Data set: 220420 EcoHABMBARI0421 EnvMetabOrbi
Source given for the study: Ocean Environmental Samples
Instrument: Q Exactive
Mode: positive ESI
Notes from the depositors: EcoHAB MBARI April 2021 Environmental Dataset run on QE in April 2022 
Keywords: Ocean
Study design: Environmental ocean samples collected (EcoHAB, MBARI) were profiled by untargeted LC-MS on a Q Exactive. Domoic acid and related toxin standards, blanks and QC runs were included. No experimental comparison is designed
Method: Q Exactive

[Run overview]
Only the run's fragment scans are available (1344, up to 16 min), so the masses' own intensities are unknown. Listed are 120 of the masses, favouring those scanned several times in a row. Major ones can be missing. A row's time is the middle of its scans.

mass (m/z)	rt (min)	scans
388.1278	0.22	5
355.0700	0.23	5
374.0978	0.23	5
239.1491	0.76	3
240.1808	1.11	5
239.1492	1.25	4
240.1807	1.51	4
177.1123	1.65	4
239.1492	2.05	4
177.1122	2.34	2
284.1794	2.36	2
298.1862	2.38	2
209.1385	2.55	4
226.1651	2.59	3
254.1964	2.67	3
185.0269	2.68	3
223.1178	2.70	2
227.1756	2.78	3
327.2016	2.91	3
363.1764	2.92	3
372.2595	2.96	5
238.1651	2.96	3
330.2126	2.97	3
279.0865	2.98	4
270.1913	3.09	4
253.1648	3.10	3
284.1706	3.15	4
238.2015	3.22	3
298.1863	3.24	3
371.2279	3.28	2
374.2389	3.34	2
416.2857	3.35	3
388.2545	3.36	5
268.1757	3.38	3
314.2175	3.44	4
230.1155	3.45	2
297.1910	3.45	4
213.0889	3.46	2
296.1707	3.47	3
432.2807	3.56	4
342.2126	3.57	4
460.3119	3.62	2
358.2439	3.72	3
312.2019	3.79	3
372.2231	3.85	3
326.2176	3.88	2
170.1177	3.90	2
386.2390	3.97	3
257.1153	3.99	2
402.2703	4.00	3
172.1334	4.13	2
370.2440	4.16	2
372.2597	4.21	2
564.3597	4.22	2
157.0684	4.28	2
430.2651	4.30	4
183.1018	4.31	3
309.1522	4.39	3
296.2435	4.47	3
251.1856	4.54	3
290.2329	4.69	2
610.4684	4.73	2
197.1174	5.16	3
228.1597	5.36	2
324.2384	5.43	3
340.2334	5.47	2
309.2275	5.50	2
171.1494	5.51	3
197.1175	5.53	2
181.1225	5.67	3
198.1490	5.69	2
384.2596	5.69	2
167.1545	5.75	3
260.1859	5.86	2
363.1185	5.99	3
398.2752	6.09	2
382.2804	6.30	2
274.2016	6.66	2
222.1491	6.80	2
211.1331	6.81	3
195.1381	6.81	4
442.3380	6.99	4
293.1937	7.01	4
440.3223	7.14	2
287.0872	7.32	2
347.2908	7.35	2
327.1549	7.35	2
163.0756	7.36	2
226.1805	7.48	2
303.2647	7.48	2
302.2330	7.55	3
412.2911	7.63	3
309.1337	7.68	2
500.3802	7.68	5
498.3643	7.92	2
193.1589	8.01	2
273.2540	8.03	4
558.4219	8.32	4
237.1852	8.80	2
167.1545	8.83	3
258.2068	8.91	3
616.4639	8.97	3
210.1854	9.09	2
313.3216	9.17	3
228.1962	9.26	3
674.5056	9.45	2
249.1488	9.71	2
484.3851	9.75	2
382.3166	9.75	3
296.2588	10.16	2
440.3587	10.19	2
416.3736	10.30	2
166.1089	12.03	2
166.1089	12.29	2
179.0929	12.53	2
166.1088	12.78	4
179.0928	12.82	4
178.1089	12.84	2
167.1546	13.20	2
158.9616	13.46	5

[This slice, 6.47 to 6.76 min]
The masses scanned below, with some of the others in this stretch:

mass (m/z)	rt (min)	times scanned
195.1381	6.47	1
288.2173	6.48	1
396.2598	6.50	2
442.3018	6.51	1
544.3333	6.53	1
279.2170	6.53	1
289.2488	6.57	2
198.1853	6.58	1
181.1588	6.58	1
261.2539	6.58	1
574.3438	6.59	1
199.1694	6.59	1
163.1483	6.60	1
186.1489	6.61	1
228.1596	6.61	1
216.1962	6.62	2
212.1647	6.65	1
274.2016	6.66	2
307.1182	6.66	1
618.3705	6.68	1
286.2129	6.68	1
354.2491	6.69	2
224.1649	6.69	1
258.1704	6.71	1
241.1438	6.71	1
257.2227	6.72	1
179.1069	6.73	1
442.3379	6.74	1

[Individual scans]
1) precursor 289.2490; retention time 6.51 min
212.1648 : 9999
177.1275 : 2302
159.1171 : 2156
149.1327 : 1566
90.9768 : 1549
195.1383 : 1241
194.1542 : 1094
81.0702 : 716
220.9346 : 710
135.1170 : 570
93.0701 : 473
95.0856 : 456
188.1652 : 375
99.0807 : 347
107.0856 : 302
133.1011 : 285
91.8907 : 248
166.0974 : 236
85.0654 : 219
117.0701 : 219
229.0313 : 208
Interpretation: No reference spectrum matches. Ranked ion formulas (unconfirmed): C15H33N2O3+, score 0.14. Small ions: 81.0702 C6H9+.

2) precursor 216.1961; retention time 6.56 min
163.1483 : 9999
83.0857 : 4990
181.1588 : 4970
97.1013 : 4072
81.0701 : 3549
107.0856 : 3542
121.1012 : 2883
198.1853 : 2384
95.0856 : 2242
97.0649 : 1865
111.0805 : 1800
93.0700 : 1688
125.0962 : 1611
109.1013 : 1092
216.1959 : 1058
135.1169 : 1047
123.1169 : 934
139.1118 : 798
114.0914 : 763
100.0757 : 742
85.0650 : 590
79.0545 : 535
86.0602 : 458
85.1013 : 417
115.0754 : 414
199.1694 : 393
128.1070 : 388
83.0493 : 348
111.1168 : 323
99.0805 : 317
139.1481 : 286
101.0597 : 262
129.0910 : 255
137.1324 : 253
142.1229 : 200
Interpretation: The ion is C12H26NO2+. (p = 1.00).
Fragment ions: m/z 79.0545 C6H7+; m/z 81.0701 C6H9+; m/z 83.0857 C6H11+ (loss of C6H15NO2); m/z 85.0650 C5H9O+ (loss of C7H17NO); m/z 85.1013 C6H13+ (loss of C6H13NO2); m/z 86.0602 C4H8NO+ (loss of C8H18O); m/z 93.0700 C7H9+; m/z 95.0856 C7H11+; m/z 97.0649 C6H9O+; m/z 97.1013 C7H13+ (loss of C5H13NO2); m/z 100.0757 C5H10NO+ (loss of C7H16O); m/z 107.0856 C8H11+; m/z 109.1013 C8H13+; m/z 111.0805 C7H11O+; m/z 114.0914 C6H12NO+ (loss of C6H14O); m/z 115.0754 C6H11O2+ (loss of C6H15N); m/z 121.1012 C9H13+; m/z 123.1169 C9H15+; m/z 135.1169 C10H15+; m/z 139.1118 C9H15O+; m/z 163.1483 C12H19+ (loss of 2 H2O + NH3); m/z 181.1588 C12H21O+ (loss of H2O + NH3); m/z 198.1853 C12H24NO+ (loss of H2O); m/z 216.1959 C12H26NO2+ precursor

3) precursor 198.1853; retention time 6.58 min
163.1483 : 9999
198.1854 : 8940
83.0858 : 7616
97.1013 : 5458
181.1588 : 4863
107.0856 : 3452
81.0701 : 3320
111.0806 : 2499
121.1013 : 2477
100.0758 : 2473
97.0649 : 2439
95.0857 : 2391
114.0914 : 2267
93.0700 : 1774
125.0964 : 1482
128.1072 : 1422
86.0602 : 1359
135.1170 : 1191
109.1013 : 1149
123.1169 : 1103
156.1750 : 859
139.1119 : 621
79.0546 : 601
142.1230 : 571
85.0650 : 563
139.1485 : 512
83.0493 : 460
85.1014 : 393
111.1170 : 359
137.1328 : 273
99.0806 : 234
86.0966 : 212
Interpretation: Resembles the [M+H-H2O]+ spectrum of 3-hydroxylauric acid (CCCCCCCCCC(O)CC(=O)O, m/z 199.1693); the precursor differs by +HN -O. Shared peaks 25, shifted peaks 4. Ion formula C12H24NO+. Probably O replaced by NH (such as acid to amide); the site is not known.
Fragment ions: m/z 79.0546 C6H7+; m/z 81.0701 C6H9+ (loss of C6H15NO); m/z 83.0493 C5H7O+ (loss of C7H17N); m/z 83.0858 C6H11+ (loss of C6H13NO); m/z 85.0650 C5H9O+ (loss of C7H15N); m/z 85.1014 C6H13+ (loss of C6H11NO); m/z 86.0602 C4H8NO+ (loss of C8H16); m/z 93.0700 C7H9+; m/z 95.0857 C7H11+ (loss of C5H13NO); m/z 97.0649 C6H9O+ (loss of C6H15N); m/z 97.1013 C7H13+ (loss of C5H11NO); m/z 99.0806 C6H11O+ (loss of C6H13N); m/z 100.0758 C5H10NO+ (loss of C7H14); m/z 107.0856 C8H11+; m/z 109.1013 C8H13+ (loss of C4H11NO); m/z 111.0806 C7H11O+ (loss of C5H13N); m/z 111.1170 C8H15+ (loss of C4H9NO); m/z 114.0914 C6H12NO+ (loss of C6H12); m/z 121.1013 C9H13+; m/z 123.1169 C9H15+ (loss of C3H9NO); m/z 125.0964 C8H13O+ (loss of C4H11N); m/z 128.1072 C7H14NO+ (loss of C5H10); m/z 135.1170 C10H15+; m/z 137.1328 C10H17+ (loss of C2H7NO); m/z 139.1119 C9H15O+ (loss of C3H9N); m/z 139.1485 C10H19+ (loss of C2H5NO); m/z 142.1230 C8H16NO+ (loss of C4H8); m/z 163.1483 C12H19+ (loss of H2O + NH3); m/z 181.1588 C12H21O+ (loss of NH3); m/z 198.1854 C12H24NO+ precursor

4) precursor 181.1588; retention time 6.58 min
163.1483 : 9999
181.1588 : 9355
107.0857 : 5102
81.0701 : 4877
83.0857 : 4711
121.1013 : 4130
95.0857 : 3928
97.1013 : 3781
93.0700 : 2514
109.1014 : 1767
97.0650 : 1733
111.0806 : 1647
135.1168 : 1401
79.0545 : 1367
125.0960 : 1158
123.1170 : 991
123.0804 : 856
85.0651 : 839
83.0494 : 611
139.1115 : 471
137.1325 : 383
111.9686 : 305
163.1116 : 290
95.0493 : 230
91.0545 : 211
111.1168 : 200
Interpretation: The ion is C12H21O+. (p = 1.00).
Fragment ions: m/z 79.0545 C6H7+ (loss of C6H14O); m/z 81.0701 C6H9+ (loss of C6H12O); m/z 83.0494 C5H7O+ (loss of C7H14); m/z 83.0857 C6H11+ (loss of C6H10O); m/z 85.0651 C5H9O+ (loss of C7H12); m/z 93.0700 C7H9+ (loss of C5H12O); m/z 95.0857 C7H11+ (loss of C5H10O); m/z 97.0650 C6H9O+ (loss of C6H12); m/z 97.1013 C7H13+ (loss of C5H8O); m/z 107.0857 C8H11+ (loss of C4H10O); m/z 109.1014 C8H13+ (loss of C4H8O); m/z 111.0806 C7H11O+ (loss of C5H10); m/z 121.1013 C9H13+ (loss of C3H8O); m/z 123.0804 C8H11O+ (loss of C4H10); m/z 123.1170 C9H15+ (loss of C3H6O); m/z 125.0960 C8H13O+ (loss of C4H8); m/z 135.1168 C10H15+ (loss of C2H6O); m/z 139.1115 C9H15O+ (loss of C3H6); m/z 163.1483 C12H19+ (loss of H2O); m/z 181.1588 C12H21O+ precursor

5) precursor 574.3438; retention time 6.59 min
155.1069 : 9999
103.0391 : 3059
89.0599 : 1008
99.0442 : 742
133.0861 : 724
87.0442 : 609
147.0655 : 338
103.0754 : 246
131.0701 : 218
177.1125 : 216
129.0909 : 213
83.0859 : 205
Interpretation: Likely formula C25H48O13 ([M+NH4]+, ion C25H52NO13+). (p = 0.95). Likely class: Carboxylic acids and derivatives.
Fragment ions: m/z 87.0442 C4H7O2+; m/z 89.0599 C4H9O2+; m/z 99.0442 C5H7O2+; m/z 103.0391 C4H7O3+; m/z 133.0861 C6H13O3+; m/z 155.1069 C9H15O2+

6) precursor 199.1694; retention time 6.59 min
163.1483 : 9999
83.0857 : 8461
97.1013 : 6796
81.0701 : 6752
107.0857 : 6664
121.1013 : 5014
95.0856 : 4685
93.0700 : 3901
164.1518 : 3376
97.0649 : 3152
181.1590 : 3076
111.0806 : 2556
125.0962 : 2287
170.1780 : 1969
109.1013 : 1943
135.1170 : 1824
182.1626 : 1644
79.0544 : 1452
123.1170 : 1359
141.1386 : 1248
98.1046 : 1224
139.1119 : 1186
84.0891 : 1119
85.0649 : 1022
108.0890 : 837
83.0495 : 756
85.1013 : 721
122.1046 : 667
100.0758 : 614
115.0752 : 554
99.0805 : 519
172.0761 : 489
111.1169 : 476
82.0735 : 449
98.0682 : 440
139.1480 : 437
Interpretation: Tentatively 5-Dodecanolide, CCCCCCCC1CCCC(=O)O1 (C12H22O2, [M+H]+). (p = 0.69).
Ranked candidates for C12H22O2 [M+H]+: 5-Dodecanolide, CCCCCCCC1CCCC(=O)O1: 0.69; gamma-Dodecalactone, CCCCCCCCC1CCC(=O)O1: 0.05; 7-Hexyloxepan-2-one, CCCCCCC1CCCCC(=O)O1: 0.05; something else: 0.21
Fragment ions: m/z 79.0544 C6H7+; m/z 81.0701 C6H9+ (loss of C6H14O2); m/z 83.0495 C5H7O+ (loss of C7H16O); m/z 83.0857 C6H11+ (loss of C6H12O2); m/z 85.0649 C5H9O+ (loss of C7H14O); m/z 85.1013 C6H13+ (loss of C6H10O2); m/z 93.0700 C7H9+; m/z 95.0856 C7H11+ (loss of C5H12O2); m/z 97.0649 C6H9O+ (loss of C6H14O); m/z 97.1013 C7H13+ (loss of C5H10O2); m/z 99.0805 C6H11O+ (loss of C6H12O); m/z 107.0857 C8H11+; m/z 109.1013 C8H13+ (loss of C4H10O2); m/z 111.0806 C7H11O+ (loss of C5H12O); m/z 111.1169 C8H15+ (loss of C4H8O2); m/z 115.0752 C6H11O2+ (loss of C6H12); m/z 121.1013 C9H13+; m/z 123.1170 C9H15+ (loss of C3H8O2); m/z 125.0962 C8H13O+ (loss of C4H10O); m/z 135.1170 C10H15+; m/z 139.1119 C9H15O+ (loss of C3H8O); m/z 139.1480 C10H19+ (loss of C2H4O2); m/z 163.1483 C12H19+ (loss of 2 H2O); m/z 181.1590 C12H21O+ (loss of H2O)

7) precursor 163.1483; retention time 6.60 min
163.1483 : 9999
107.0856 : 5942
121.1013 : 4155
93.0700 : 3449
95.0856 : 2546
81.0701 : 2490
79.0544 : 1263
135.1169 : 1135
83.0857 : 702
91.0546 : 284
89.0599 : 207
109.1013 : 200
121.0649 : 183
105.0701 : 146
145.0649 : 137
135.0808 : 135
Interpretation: Appears at about the same time as scan 6, and together they fit one molecule, C12H22O2, as [M+H]+ there and [M+H-2H2O]+ here. The ion is then C12H19+.
Fragment ions: m/z 79.0544 C6H7+ (loss of C6H12); m/z 81.0701 C6H9+ (loss of C6H10); m/z 83.0857 C6H11+ (loss of C6H8); m/z 91.0546 C7H7+ (loss of C5H12); m/z 93.0700 C7H9+ (loss of C5H10); m/z 95.0856 C7H11+ (loss of C5H8); m/z 107.0856 C8H11+ (loss of C4H8); m/z 121.1013 C9H13+ (loss of C3H6); m/z 135.1169 C10H15+ (loss of C2H4); m/z 163.1483 C12H19+ precursor

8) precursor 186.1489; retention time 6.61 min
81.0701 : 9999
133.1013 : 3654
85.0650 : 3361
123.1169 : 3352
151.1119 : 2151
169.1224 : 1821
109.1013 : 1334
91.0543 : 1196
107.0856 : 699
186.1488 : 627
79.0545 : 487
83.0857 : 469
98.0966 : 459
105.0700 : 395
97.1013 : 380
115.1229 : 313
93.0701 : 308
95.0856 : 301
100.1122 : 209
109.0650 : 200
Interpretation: The ion is C10H20NO2+. (p = 1.00).
Fragment ions: m/z 79.0545 C6H7+; m/z 81.0701 C6H9+ (loss of C4H11NO2); m/z 83.0857 C6H11+ (loss of C4H9NO2); m/z 85.0650 C5H9O+ (loss of C5H11NO); m/z 91.0543 C7H7+; m/z 98.0966 C6H12N+ (loss of C4H8O2); m/z 107.0856 C8H11+; m/z 109.1013 C8H13+ (loss of C2H7NO2); m/z 123.1169 C9H15+ (loss of CH5NO2); m/z 133.1013 C10H13+ (loss of 2 H2O + NH3); m/z 151.1119 C10H15O+ (loss of H2O + NH3); m/z 169.1224 C10H17O2+ (loss of NH3); m/z 186.1488 C10H20NO2+ precursor

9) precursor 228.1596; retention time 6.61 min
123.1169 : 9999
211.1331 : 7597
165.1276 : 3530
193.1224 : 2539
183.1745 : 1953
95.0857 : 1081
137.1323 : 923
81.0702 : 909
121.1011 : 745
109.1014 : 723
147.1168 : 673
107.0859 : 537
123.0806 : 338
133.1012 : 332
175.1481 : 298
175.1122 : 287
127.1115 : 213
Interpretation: The ion is C12H22NO3+. (p = 1.00).
Fragment ions: m/z 81.0702 C6H9+ (loss of C6H13NO3); m/z 95.0857 C7H11+ (loss of C5H11NO3); m/z 107.0859 C8H11+ (loss of C4H11NO3); m/z 109.1014 C8H13+ (loss of C4H9NO3); m/z 121.1011 C9H13+ (loss of C3H9NO3); m/z 123.1169 C9H15+ (loss of C3H7NO3); m/z 137.1323 C10H17+ (loss of C2H5NO3); m/z 147.1168 C11H15+; m/z 165.1276 C11H17O+ (loss of CH5NO2); m/z 193.1224 C12H17O2+ (loss of H2O + NH3); m/z 211.1331 C12H19O3+ (loss of NH3)

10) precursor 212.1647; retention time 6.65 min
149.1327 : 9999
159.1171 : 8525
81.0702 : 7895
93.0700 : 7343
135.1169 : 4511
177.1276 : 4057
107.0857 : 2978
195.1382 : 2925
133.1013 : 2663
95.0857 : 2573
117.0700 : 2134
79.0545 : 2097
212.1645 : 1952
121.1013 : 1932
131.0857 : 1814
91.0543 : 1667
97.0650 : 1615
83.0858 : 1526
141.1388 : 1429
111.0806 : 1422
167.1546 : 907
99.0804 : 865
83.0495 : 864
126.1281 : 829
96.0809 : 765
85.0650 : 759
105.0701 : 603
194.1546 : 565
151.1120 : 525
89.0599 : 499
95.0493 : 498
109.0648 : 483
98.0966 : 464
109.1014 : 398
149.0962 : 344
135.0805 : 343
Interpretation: The ion is C12H22NO2+. (p = 1.00).
Fragment ions: m/z 79.0545 C6H7+ (loss of C6H15NO2); m/z 81.0702 C6H9+ (loss of C6H13NO2); m/z 83.0495 C5H7O+ (loss of C7H15NO); m/z 83.0858 C6H11+ (loss of C6H11NO2); m/z 85.0650 C5H9O+ (loss of C7H13NO); m/z 91.0543 C7H7+; m/z 93.0700 C7H9+ (loss of C5H13NO2); m/z 95.0493 C6H7O+ (loss of C6H15NO); m/z 95.0857 C7H11+ (loss of C5H11NO2); m/z 96.0809 C6H10N+ (loss of C6H12O2); m/z 97.0650 C6H9O+ (loss of C6H13NO); m/z 98.0966 C6H12N+ (loss of C6H10O2); m/z 99.0804 C6H11O+ (loss of C6H11NO); m/z 105.0701 C8H9+; m/z 107.0857 C8H11+ (loss of C4H11NO2); m/z 109.0648 C7H9O+ (loss of C5H13NO); m/z 111.0806 C7H11O+ (loss of C5H11NO); m/z 117.0700 C9H9+; m/z 121.1013 C9H13+ (loss of C3H9NO2); m/z 126.1281 C8H16N+ (loss of C4H6O2); m/z 131.0857 C10H11+; m/z 133.1013 C10H13+; m/z 135.1169 C10H15+ (loss of C2H7NO2); m/z 149.1327 C11H17+ (loss of CH5NO2); m/z 151.1120 C10H15O+ (loss of C2H7NO); m/z 159.1171 C12H15+ (loss of 2 H2O + NH3); m/z 177.1276 C12H17O+ (loss of H2O + NH3); m/z 194.1546 C12H20NO+ (loss of H2O); m/z 195.1382 C12H19O2+ (loss of NH3); m/z 212.1645 C12H22NO2+ precursor

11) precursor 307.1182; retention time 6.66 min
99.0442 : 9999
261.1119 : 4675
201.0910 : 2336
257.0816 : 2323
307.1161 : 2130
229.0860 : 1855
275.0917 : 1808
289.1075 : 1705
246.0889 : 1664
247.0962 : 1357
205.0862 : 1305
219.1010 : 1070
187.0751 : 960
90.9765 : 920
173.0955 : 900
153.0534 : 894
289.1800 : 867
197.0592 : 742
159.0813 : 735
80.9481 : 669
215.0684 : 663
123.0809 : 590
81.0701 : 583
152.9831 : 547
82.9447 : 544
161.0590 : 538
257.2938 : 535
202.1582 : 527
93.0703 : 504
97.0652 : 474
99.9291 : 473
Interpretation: The ion is C16H19O6+. (p = 0.99).
Fragment ions: m/z 81.0701 C6H9+; m/z 93.0703 C7H9+; m/z 97.0652 C6H9O+; m/z 99.0442 C5H7O2+; m/z 123.0809 C8H11O+ (loss of C8H8O5); m/z 159.0813 C11H11O+ (loss of C5H8O5); m/z 161.0590 C10H9O2+ (loss of C6H10O4); m/z 173.0955 C12H13O+ (loss of C4H6O5); m/z 187.0751 C12H11O2+ (loss of C4H8O4); m/z 197.0592 C13H9O2+; m/z 201.0910 C13H13O2+ (loss of C3H6O4); m/z 205.0862 C12H13O3+ (loss of C4H6O3); m/z 219.1010 C13H15O3+ (loss of C3H4O3); m/z 229.0860 C14H13O3+ (loss of C2H6O3); m/z 246.0889 C14H14O4+•; m/z 247.0962 C14H15O4+ (loss of C2H4O2); m/z 257.0816 C15H13O4+; m/z 261.1119 C15H17O4+ (loss of CH2O2); m/z 275.0917 C15H15O5+ (loss of CH4O); m/z 289.1075 C16H17O5+ (loss of H2O); m/z 307.1161 C16H19O6+ precursor

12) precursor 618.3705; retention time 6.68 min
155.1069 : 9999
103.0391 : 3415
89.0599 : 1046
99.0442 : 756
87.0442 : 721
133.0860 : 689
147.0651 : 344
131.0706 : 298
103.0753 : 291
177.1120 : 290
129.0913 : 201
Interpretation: Likely formula C27H52O14 ([M+NH4]+, ion C27H56NO14+). (p = 0.96).
Fragment ions: m/z 87.0442 C4H7O2+; m/z 89.0599 C4H9O2+; m/z 99.0442 C5H7O2+; m/z 103.0391 C4H7O3+; m/z 133.0860 C6H13O3+; m/z 155.1069 C9H15O2+

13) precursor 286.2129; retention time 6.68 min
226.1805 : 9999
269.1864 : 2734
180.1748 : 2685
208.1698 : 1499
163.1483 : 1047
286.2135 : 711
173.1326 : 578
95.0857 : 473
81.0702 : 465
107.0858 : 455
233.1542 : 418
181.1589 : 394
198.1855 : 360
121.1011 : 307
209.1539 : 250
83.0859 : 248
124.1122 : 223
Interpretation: Likely formula C14H27N3O3 ([M+H]+, ion C14H28N3O3+). (p = 0.91).
Fragment ions: m/z 81.0702 C6H9+; m/z 95.0857 C7H11+ (loss of C7H17N3O3); m/z 107.0858 C8H11+ (loss of C6H17N3O3); m/z 163.1483 C12H19+ (loss of C2H9N3O3); m/z 173.1326 C13H17+; m/z 180.1748 C12H22N+ (loss of C2H6N2O3); m/z 208.1698 C13H22NO+ (loss of CH6N2O2); m/z 226.1805 C13H24NO2+ (loss of CH4N2O); m/z 269.1864 C14H25N2O3+ (loss of NH3); m/z 286.2135 C14H28N3O3+ precursor

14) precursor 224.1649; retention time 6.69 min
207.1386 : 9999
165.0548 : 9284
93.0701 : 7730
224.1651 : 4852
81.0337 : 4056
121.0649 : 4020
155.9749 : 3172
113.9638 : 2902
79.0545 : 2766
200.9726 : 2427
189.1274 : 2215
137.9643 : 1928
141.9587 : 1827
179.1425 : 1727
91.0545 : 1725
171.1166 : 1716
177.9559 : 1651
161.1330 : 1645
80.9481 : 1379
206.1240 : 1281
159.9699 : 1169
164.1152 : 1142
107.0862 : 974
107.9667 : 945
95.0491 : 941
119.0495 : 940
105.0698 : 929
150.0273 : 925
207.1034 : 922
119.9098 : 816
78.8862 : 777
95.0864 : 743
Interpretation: The ion is C13H22NO2+. (p = 0.98).
Fragment ions: m/z 79.0545 C6H7+ (loss of C7H15NO2); m/z 81.0337 C5H5O+ (loss of C8H17NO); m/z 91.0545 C7H7+ (loss of C6H15NO2); m/z 93.0701 C7H9+ (loss of C6H13NO2); m/z 95.0491 C6H7O+ (loss of C7H15NO); m/z 95.0864 C7H11+ (loss of C6H11NO2); m/z 105.0698 C8H9+ (loss of C5H13NO2); m/z 107.0862 C8H11+ (loss of C5H11NO2); m/z 119.0495 C8H7O+; m/z 121.0649 C8H9O+ (loss of C5H13NO); m/z 161.1330 C12H17+ (loss of CH5NO2); m/z 171.1166 C13H15+ (loss of 2 H2O + NH3); m/z 179.1425 C12H19O+ (loss of CH3NO); m/z 189.1274 C13H17O+ (loss of H2O + NH3); m/z 207.1386 C13H19O2+ (loss of NH3); m/z 224.1651 C13H22NO2+ precursor

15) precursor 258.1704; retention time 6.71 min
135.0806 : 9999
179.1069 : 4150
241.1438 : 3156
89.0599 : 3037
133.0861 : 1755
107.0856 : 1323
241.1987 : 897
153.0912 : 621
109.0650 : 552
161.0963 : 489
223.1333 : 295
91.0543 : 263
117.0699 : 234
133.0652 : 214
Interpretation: The ion is C13H24NO4+. (p = 1.00).
Fragment ions: m/z 89.0599 C4H9O2+ (loss of C9H15NO2); m/z 107.0856 C8H11+ (loss of C5H13NO4); m/z 109.0650 C7H9O+ (loss of C6H15NO3); m/z 133.0861 C6H13O3+ (loss of C7H11NO); m/z 135.0806 C9H11O+; m/z 153.0912 C9H13O2+ (loss of C4H11NO2); m/z 161.0963 C11H13O+; m/z 179.1069 C11H15O2+; m/z 241.1438 C13H21O4+ (loss of NH3)

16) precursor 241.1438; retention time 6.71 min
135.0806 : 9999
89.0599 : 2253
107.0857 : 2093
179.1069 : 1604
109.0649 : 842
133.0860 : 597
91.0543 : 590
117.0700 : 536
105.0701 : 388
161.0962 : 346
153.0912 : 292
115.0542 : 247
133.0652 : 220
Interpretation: The ion is C13H21O4+. (p = 1.00).
Fragment ions: m/z 89.0599 C4H9O2+ (loss of C9H12O2); m/z 91.0543 C7H7+ (loss of C6H14O4); m/z 107.0857 C8H11+ (loss of C5H10O4); m/z 109.0649 C7H9O+ (loss of C6H12O3); m/z 117.0700 C9H9+; m/z 133.0860 C6H13O3+ (loss of C7H8O); m/z 135.0806 C9H11O+ (loss of C4H10O3); m/z 179.1069 C11H15O2+ (loss of C2H6O2)

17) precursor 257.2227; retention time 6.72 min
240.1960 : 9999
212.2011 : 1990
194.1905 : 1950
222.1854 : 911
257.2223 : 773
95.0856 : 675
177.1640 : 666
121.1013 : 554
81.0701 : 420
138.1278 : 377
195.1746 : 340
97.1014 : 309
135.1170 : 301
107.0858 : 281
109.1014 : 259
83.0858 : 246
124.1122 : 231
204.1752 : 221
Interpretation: Likely formula C14H28N2O2 ([M+H]+, ion C14H29N2O2+). (p = 0.80).
Ranked candidates: tetradecanediamide, NC(=O)CCCCCCCCCCCCC(N)=O as [M+H]+: 0.44; 13-cyanotridecanoic acid, N#CCCCCCCCCCCCCC(=O)O as [M+NH4]+: 0.07; something else: 0.49
Fragment ions: m/z 81.0701 C6H9+ (loss of C8H20N2O2); m/z 95.0856 C7H11+ (loss of C7H18N2O2); m/z 121.1013 C9H13+; m/z 177.1640 C13H21+; m/z 194.1905 C13H24N+ (loss of CH5NO2); m/z 212.2011 C13H26NO+ (loss of CH3NO); m/z 222.1854 C14H24NO+ (loss of H2O + NH3); m/z 240.1960 C14H26NO2+ (loss of NH3); m/z 257.2223 C14H29N2O2+ precursor

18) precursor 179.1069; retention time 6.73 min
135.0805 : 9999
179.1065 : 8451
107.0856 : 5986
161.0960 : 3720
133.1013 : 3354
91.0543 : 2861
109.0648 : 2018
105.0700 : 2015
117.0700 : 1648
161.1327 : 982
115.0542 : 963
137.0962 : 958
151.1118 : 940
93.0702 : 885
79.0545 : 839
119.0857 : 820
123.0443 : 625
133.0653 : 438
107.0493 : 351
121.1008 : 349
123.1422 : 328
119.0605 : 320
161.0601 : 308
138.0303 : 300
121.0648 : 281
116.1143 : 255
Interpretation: The ion is C11H15O2+. Possibly formed in the source. (p = 1.00).
Fragment ions: m/z 79.0545 C6H7+ (loss of C5H8O2); m/z 91.0543 C7H7+ (loss of C4H8O2); m/z 93.0702 C7H9+ (loss of C4H6O2); m/z 105.0700 C8H9+ (loss of C3H6O2); m/z 107.0856 C8H11+ (loss of C3H4O2); m/z 109.0648 C7H9O+ (loss of C4H6O); m/z 115.0542 C9H7+; m/z 117.0700 C9H9+ (loss of C2H6O2); m/z 119.0857 C9H11+ (loss of C2H4O2); m/z 123.0443 C7H7O2+ (loss of C4H8); m/z 133.0653 C9H9O+ (loss of C2H6O); m/z 133.1013 C10H13+ (loss of CH2O2); m/z 135.0805 C9H11O+ (loss of C2H4O); m/z 137.0962 C9H13O+ (loss of C2H2O); m/z 151.1118 C10H15O+ (loss of CO); m/z 161.0960 C11H13O+ (loss of H2O); m/z 179.1065 C11H15O2+ precursor

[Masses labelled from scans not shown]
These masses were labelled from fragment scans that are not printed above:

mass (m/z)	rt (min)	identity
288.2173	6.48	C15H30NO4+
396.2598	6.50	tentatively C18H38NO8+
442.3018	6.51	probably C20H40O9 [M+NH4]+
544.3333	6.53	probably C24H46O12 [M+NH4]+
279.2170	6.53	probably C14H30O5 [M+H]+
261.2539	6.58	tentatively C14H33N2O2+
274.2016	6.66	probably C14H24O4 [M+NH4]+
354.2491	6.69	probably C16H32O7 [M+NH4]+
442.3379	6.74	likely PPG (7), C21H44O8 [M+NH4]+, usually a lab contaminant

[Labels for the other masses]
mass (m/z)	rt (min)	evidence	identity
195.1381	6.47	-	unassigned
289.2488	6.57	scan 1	unassigned
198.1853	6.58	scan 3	C12H24NO+
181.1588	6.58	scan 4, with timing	probably [M+H-H2O]+ of the molecule that gives 199.1694 (tentatively 5-Dodecanolide)
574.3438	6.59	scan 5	probably C25H48O13 [M+NH4]+
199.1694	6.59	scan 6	tentatively 5-Dodecanolide, C12H22O2 [M+H]+
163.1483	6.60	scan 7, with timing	probably [M+H-2H2O]+ of the molecule that gives 199.1694 (tentatively 5-Dodecanolide)
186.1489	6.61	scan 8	C10H20NO2+
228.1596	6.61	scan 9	C12H22NO3+
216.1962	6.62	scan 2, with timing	probably [M+NH4]+ of the molecule that gives 199.1694 (tentatively 5-Dodecanolide)
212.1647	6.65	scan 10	C12H22NO2+
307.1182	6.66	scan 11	C16H19O6+
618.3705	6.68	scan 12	probably C27H52O14 [M+NH4]+
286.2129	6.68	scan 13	probably C14H27N3O3 [M+H]+
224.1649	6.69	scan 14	C13H22NO2+
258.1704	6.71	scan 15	C13H24NO4+
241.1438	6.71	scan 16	C13H21O4+
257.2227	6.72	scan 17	probably C14H28N2O2 [M+H]+
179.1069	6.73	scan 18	C11H15O2+

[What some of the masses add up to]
- At 6.59 min, 4 masses probably come from one molecule, tentatively 5-Dodecanolide (C12H22O2): 199.1694 [M+H]+, 216.1962 [M+NH4]+, 181.1588 [M+H-H2O]+ and 163.1483 [M+H-2H2O]+.